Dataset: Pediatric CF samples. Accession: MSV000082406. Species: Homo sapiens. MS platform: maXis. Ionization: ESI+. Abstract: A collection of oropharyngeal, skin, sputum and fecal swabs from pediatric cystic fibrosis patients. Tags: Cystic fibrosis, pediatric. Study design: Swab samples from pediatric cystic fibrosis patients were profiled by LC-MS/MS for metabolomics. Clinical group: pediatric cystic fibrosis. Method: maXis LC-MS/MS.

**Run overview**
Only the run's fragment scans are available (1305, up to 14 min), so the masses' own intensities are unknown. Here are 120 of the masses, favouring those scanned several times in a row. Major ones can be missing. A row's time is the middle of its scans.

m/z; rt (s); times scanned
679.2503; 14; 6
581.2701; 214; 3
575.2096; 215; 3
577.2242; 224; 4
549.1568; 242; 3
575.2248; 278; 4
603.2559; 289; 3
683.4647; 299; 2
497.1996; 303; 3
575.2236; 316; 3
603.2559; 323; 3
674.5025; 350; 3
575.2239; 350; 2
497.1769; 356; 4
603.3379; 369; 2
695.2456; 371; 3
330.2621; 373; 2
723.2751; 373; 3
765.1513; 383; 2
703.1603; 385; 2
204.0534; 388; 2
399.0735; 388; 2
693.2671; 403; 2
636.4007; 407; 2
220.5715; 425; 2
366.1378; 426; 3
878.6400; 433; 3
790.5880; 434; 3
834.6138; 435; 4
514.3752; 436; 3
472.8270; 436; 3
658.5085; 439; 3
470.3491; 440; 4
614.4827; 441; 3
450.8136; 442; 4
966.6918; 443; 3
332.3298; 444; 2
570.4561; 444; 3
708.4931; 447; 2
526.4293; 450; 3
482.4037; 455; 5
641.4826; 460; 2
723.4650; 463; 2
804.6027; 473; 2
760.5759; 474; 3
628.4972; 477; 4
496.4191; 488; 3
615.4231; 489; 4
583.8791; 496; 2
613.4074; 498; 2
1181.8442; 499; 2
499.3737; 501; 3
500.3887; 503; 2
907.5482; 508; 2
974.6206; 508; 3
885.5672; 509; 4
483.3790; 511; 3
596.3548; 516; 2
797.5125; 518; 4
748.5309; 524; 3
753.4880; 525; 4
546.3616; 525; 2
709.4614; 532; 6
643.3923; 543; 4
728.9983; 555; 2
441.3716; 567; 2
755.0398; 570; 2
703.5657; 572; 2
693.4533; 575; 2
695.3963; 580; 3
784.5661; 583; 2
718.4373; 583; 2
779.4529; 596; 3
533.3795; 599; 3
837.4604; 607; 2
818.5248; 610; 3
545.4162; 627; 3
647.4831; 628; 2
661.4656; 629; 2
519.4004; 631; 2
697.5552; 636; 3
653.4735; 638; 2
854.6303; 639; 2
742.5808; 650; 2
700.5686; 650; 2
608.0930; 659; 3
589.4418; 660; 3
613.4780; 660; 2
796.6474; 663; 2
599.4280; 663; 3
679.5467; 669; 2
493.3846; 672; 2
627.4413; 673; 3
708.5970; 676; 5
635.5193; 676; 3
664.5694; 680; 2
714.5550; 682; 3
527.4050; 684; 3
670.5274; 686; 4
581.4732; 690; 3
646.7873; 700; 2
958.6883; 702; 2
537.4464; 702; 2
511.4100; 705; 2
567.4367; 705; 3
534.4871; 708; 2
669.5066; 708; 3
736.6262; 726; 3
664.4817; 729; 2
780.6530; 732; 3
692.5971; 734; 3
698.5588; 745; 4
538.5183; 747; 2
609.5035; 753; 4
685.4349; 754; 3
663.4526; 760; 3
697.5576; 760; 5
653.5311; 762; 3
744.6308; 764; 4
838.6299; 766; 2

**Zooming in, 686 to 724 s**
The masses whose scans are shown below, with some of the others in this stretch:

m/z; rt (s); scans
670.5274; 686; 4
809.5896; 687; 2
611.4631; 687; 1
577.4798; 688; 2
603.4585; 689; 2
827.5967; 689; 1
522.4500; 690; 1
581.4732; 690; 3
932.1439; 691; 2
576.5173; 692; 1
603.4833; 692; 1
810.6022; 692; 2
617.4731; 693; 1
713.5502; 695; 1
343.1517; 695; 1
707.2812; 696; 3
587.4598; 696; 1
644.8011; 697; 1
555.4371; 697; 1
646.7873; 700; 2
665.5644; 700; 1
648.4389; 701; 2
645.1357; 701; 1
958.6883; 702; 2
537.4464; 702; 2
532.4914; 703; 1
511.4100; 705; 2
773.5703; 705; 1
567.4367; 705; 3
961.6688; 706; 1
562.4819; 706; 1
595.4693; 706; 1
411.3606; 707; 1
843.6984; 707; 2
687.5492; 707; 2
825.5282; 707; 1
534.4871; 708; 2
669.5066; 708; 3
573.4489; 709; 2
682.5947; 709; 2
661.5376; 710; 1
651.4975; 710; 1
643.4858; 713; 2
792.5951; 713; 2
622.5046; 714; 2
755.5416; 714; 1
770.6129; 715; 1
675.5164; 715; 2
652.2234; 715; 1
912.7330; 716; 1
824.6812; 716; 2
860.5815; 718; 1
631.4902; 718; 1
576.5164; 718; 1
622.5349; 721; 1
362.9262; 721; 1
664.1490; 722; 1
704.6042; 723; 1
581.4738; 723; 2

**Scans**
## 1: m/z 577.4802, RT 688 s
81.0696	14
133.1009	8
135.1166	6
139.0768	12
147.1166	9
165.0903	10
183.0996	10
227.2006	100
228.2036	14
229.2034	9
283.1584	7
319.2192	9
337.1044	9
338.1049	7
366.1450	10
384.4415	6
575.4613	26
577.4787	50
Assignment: Low-mass fragments fit 147.1166 C11H15+, 135.1166 C10H15+, 133.1009 C10H13+, 81.0696 C6H9+. No formula scored well. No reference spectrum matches.

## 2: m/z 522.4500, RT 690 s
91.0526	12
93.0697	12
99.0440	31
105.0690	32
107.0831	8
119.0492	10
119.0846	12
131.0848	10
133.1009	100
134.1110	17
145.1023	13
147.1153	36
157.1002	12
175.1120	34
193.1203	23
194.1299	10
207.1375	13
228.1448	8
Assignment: Ion formula probably C32H60NO4+. (p = 0.54).
Peak assignments: 207.1375 C13H19O2+; 194.1299 C12H18O2+•; 175.1120 C12H15O+; 157.1002 C12H13+; 133.1009 C10H13+; 131.0848 C10H11+; 119.0846 C9H11+; 119.0492 C8H7O+; 105.0690 C8H9+; 99.0440 C5H7O2+; 93.0697 C7H9+

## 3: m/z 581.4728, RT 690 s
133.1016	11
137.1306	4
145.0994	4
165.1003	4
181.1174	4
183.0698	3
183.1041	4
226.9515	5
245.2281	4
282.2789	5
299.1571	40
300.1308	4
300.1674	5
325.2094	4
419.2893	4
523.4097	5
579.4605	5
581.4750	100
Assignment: Ion formula probably C33H66NaO6+. This ion alone may not settle the call.

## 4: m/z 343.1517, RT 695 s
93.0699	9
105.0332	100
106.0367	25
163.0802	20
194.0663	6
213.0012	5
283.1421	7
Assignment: [M+H]+ of C20H22O5; best candidate, uncertain: Di(propylene glycol) dibenzoate, CC(COCC(C)OC(=O)c1ccccc1)OC(=O)c1ccccc1. This scan alone may not settle the call. (p = 0.55).
Peak assignments: 105.0332 C7H5O+; 93.0699 C7H9+
Candidates for C20H22O5 [M+H]+, with the chance of each: 55% Di(propylene glycol) dibenzoate, CC(COCC(C)OC(=O)c1ccccc1)OC(=O)c1ccccc1; 13% 3-(2-benzoyloxypropoxy)propyl benzoate, CC(COCCCOC(=O)c1ccccc1)OC(=O)c1ccccc1; 7% 2-(2-benzoyloxypropoxy)propyl benzoate, CC(COC(=O)c1ccccc1)OCC(C)OC(=O)c1ccccc1; 25% none of these

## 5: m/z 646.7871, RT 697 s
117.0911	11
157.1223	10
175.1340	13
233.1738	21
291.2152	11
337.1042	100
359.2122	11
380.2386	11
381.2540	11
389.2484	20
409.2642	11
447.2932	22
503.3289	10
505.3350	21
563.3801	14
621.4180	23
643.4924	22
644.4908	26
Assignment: Low-mass fragments fit 157.1223 C9H17O2+, 117.0911 C6H13O2+. No formula scored well. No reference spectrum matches.

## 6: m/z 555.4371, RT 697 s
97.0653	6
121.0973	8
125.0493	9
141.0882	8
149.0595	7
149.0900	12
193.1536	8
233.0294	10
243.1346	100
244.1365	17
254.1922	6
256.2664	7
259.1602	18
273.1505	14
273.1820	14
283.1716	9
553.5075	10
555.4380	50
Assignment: Ion formula probably C31H59N2O6+. This scan alone may not settle the call.

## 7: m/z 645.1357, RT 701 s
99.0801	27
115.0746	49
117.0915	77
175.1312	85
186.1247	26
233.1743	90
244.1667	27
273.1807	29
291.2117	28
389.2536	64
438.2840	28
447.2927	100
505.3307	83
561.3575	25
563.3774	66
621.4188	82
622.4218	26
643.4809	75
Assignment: Low-mass fragments fit 117.0915 C6H13O2+, 99.0801 C6H11O+. No formula scored well. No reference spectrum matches.

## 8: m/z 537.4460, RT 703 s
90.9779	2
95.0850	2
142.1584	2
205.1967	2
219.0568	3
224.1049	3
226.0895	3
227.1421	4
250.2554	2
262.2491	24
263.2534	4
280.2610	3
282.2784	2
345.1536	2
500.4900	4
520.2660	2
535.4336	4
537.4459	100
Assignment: The ion is C31H62NaO5+. This ion alone may not settle the call.

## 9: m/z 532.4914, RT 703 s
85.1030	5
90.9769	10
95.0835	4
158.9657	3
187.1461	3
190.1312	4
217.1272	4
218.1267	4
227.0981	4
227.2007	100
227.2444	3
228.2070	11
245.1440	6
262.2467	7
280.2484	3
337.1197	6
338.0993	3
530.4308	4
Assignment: C31H66NO5+; most likely C31H62O5 as [M+NH4]+. No structure assigned. This scan alone may not settle the call. (p = 0.92).
Peak assignments: 227.2007 C14H27O2+
Candidates for C31H62O5 [M+NH4]+, with the chance of each: 44% 2-[2-(2-tridecoxyethoxy)ethoxy]ethyl dodecanoate, CCCCCCCCCCCCCOCCOCCOCCOC(=O)CCCCCCCCCCC; 56% none of these

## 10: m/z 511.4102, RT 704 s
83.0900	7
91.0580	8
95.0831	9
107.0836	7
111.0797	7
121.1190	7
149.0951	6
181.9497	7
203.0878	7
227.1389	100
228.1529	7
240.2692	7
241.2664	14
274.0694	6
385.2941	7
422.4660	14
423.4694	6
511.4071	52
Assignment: Formula candidates: C29H55N2O5+ 0.10. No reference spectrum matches.

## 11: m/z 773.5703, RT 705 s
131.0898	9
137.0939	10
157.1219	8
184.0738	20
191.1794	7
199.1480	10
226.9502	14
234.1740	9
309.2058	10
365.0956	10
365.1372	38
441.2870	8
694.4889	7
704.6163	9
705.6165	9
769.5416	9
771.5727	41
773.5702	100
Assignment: Low-mass fragments fit 157.1219 C9H17O2+. No formula scored well. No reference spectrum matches.

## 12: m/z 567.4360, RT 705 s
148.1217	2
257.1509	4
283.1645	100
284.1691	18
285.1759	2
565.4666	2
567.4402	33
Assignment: Ion formula probably C37H59O4+. This scan alone may not settle the call. Much of the strong signal is not assigned to this ion.

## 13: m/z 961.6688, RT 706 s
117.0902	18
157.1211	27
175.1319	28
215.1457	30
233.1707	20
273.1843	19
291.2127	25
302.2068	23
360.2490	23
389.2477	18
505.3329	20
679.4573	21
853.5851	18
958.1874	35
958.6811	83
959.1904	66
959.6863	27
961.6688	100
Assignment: No formula scored well. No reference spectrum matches.

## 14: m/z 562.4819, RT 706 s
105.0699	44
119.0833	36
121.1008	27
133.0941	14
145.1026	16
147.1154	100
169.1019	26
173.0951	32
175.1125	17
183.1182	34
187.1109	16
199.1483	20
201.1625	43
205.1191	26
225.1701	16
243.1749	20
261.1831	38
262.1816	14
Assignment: Ion formula probably C35H64NO4+. (p = 0.65).
Peak assignments: 261.1831 C17H25O2+; 243.1749 C17H23O+; 201.1625 C15H21+; 199.1483 C15H19+; 187.1109 C13H15O+; 173.0951 C12H13O+; 147.1154 C11H15+; 121.1008 C9H13+; 105.0699 C8H9+
Candidates for C35H60O4 [M+NH4]+, with the chance of each: 13% CCC=CCC=CCC=CCC=CCCCCC(=O)OC(CCCCCCCC)CCCCCCCC(=O)O; 9% CCC=CCC=CCC=CCC=CCCCCC(=O)OC(CCCCC)CCCCCCCCCCC(=O)O; 5% CCC=CCC=CCC=CCC=CCCCCC(=O)OC(CCCCCCCCCCC)CCCCC(=O)O; 5% CCC=CCC=CCC=CCC=CCCC(=O)OC(CCCCCCCCCC)CCCCCCCC(=O)O; 68% none of these

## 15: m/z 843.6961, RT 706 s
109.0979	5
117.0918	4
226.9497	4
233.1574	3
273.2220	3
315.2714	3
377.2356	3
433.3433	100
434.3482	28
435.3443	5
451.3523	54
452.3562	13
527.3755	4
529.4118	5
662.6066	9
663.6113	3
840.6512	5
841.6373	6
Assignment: Ion formula probably C58H92NaO2+. (p = 0.85).
Peak assignments: 451.3523 C29H48NaO2+

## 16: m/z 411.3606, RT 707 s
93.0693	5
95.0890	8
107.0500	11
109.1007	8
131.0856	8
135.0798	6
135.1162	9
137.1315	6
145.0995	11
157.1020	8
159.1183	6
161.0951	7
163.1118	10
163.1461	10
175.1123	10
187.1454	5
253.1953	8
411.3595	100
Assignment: Ion formula probably C29H47O+.

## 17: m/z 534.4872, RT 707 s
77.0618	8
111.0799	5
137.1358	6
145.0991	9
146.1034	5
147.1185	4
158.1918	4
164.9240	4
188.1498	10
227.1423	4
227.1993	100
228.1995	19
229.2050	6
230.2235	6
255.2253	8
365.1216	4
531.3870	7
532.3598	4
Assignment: Formula candidates: C34H64NO3+ 0.13. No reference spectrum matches.

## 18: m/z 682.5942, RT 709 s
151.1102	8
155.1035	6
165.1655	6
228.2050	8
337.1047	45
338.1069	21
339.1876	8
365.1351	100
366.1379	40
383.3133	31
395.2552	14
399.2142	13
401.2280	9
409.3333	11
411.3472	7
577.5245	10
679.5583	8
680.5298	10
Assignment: Ion formula probably C41H80NO6+.

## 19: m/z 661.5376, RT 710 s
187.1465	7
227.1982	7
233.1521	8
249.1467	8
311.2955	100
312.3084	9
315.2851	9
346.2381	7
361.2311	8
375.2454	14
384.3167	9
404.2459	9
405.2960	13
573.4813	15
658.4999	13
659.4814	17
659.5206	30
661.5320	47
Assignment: Ion formula probably C41H73O6+. This scan alone may not settle the call.

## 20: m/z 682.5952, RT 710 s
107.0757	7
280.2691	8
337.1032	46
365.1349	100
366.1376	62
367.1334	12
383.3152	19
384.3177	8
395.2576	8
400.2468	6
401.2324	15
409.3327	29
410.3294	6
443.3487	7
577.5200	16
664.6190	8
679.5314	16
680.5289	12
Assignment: Ion formula probably C41H80NO6+.

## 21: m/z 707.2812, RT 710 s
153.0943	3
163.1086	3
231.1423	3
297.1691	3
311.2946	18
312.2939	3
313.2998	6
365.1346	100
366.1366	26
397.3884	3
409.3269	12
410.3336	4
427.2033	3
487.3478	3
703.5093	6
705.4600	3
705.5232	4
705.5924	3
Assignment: Ion formula probably C40H44NaO10+. (p = 0.59).
Peak assignments: 365.1346 C20H22NaO5+

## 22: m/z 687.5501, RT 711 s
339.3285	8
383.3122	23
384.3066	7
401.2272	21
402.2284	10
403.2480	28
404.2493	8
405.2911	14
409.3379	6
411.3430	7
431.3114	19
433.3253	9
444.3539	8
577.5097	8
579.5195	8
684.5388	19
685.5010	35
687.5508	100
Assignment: Ion formula probably C41H76NaO6+. This ion alone may not settle the call.

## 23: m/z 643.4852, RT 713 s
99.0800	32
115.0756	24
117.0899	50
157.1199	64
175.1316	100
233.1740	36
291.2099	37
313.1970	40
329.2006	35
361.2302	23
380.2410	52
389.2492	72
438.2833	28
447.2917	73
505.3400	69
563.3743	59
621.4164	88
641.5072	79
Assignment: Low-mass fragments fit 115.0756 C6H11O2+. No formula scored well. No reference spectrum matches.

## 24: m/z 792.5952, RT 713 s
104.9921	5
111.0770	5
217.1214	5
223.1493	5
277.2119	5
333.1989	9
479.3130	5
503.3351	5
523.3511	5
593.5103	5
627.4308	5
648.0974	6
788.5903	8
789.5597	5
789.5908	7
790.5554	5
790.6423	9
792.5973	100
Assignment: The ion is C44H83NNaO9+. This ion alone may not settle the call.

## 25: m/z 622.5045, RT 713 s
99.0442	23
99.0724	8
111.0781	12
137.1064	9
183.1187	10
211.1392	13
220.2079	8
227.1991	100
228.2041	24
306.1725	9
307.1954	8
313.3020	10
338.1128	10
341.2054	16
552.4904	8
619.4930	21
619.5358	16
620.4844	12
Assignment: Ion formula probably C37H68NO6+. This scan alone may not settle the call.

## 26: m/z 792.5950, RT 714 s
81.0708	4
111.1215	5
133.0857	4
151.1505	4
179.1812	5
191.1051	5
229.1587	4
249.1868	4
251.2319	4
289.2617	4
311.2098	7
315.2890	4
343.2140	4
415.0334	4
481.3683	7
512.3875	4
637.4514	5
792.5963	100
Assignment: Ion formula probably C44H83NNaO9+. This ion alone may not settle the call.

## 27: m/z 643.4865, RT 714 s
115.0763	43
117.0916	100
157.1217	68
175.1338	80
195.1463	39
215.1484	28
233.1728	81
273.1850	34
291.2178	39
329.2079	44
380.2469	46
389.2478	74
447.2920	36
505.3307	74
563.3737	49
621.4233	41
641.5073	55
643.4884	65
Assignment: No formula scored well. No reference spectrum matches.

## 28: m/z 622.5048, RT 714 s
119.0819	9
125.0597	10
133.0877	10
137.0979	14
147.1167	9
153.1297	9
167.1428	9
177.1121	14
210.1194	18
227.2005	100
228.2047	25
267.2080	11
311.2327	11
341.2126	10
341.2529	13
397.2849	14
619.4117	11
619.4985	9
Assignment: Ion formula probably C37H68NO6+. This scan alone may not settle the call.

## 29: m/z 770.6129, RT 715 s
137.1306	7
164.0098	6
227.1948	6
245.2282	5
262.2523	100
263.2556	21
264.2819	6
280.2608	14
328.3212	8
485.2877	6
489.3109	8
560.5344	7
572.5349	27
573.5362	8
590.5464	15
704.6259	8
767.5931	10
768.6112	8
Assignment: C44H84NO9+; most likely C44H83NO9 as [M+H]+. No structure assigned. This scan alone may not settle the call. (p = 0.84).
Peak assignments: 590.5464 C38H72NO3+; 328.3212 C20H42NO2+; 262.2523 C18H32N+

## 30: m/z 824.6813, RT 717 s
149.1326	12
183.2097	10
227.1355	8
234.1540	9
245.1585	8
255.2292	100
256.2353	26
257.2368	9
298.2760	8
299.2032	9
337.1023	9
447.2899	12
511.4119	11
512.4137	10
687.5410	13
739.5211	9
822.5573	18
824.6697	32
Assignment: Low-mass fragments fit 149.1326 C11H17+. No formula scored well. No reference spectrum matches.

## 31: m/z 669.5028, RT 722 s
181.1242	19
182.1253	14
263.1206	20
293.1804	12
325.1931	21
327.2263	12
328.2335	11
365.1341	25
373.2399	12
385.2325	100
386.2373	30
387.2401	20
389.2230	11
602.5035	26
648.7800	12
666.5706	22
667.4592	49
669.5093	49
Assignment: Ion formula probably C42H69O6+. This scan alone may not settle the call. Much of the strong signal is not assigned to this ion.

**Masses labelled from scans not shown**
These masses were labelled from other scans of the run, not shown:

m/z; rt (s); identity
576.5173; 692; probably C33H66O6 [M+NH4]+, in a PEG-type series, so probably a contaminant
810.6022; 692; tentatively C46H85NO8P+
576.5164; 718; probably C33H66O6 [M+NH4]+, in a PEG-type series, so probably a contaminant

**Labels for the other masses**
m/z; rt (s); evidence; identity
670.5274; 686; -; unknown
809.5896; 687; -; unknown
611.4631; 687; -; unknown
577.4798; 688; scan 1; unknown
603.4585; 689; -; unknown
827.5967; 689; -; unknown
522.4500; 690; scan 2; tentatively C32H60NO4+
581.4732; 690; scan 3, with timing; probably [M+Na]+ of the molecule that gives 576.5173 (C33H66O6), in a PEG-type series, so probably a contaminant
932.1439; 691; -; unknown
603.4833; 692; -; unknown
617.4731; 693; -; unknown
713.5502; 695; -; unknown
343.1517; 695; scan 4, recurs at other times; tentatively Di(propylene glycol) dibenzoate, C20H22O5 [M+H]+, usually a lab contaminant (perhaps background, or a peak's tail)
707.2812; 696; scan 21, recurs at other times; tentatively C40H44NaO10+ (perhaps background, or a peak's tail)
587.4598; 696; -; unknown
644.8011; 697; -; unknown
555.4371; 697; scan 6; tentatively C31H59N2O6+
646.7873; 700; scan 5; unknown
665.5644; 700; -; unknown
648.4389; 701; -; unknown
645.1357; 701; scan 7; unknown
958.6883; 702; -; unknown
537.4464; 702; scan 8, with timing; probably [M+Na]+ of the molecule that gives 532.4914 (C31H62O5), in a PEG-type series, so probably a contaminant
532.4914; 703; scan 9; probably C31H62O5 [M+NH4]+, in a PEG-type series, so probably a contaminant
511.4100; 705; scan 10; unknown
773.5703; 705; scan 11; unknown
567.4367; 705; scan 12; tentatively C37H59O4+ (the spectrum may be mixed)
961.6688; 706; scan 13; unknown
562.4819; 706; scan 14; tentatively C35H64NO4+
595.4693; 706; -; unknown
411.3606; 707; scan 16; tentatively C29H47O+
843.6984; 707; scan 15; tentatively C58H92NaO2+
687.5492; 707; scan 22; tentatively C41H76NaO6+
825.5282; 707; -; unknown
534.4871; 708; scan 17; unknown
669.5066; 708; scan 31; tentatively C42H69O6+ (the spectrum may be mixed)
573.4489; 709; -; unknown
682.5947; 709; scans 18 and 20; tentatively C41H80NO6+
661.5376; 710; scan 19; tentatively C41H73O6+
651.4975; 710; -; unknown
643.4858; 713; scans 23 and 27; unknown
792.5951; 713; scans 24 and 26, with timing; probably [M+Na]+ of the molecule that gives 770.6129 (C44H83NO9)
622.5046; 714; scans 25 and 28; tentatively C37H68NO6+
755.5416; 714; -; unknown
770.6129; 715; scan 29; probably C44H83NO9 [M+H]+
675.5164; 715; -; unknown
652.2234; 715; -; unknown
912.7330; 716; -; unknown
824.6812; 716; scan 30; unknown
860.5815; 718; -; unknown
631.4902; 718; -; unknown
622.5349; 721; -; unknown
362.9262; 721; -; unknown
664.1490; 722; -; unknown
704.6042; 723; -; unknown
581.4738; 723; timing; probably [M+Na]+ of the molecule that gives 576.5164 (C33H66O6), in a PEG-type series, so probably a contaminant

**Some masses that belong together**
- At 692 s, 2 masses probably come from one molecule, C33H66O6, in a PEG-type series, so probably a contaminant: 576.5173 [M+NH4]+ and 581.4732 [M+Na]+.
- At 703 s, 2 masses probably come from one molecule, C31H62O5, in a PEG-type series, so probably a contaminant: 532.4914 [M+NH4]+ and 537.4464 [M+Na]+.
- At 715 s, 2 masses probably come from one molecule, C44H83NO9: 770.6129 [M+H]+ and 792.5951 [M+Na]+.
- At 718 s, 2 masses probably come from one molecule, C33H66O6, in a PEG-type series, so probably a contaminant: 576.5164 [M+NH4]+ and 581.4738 [M+Na]+.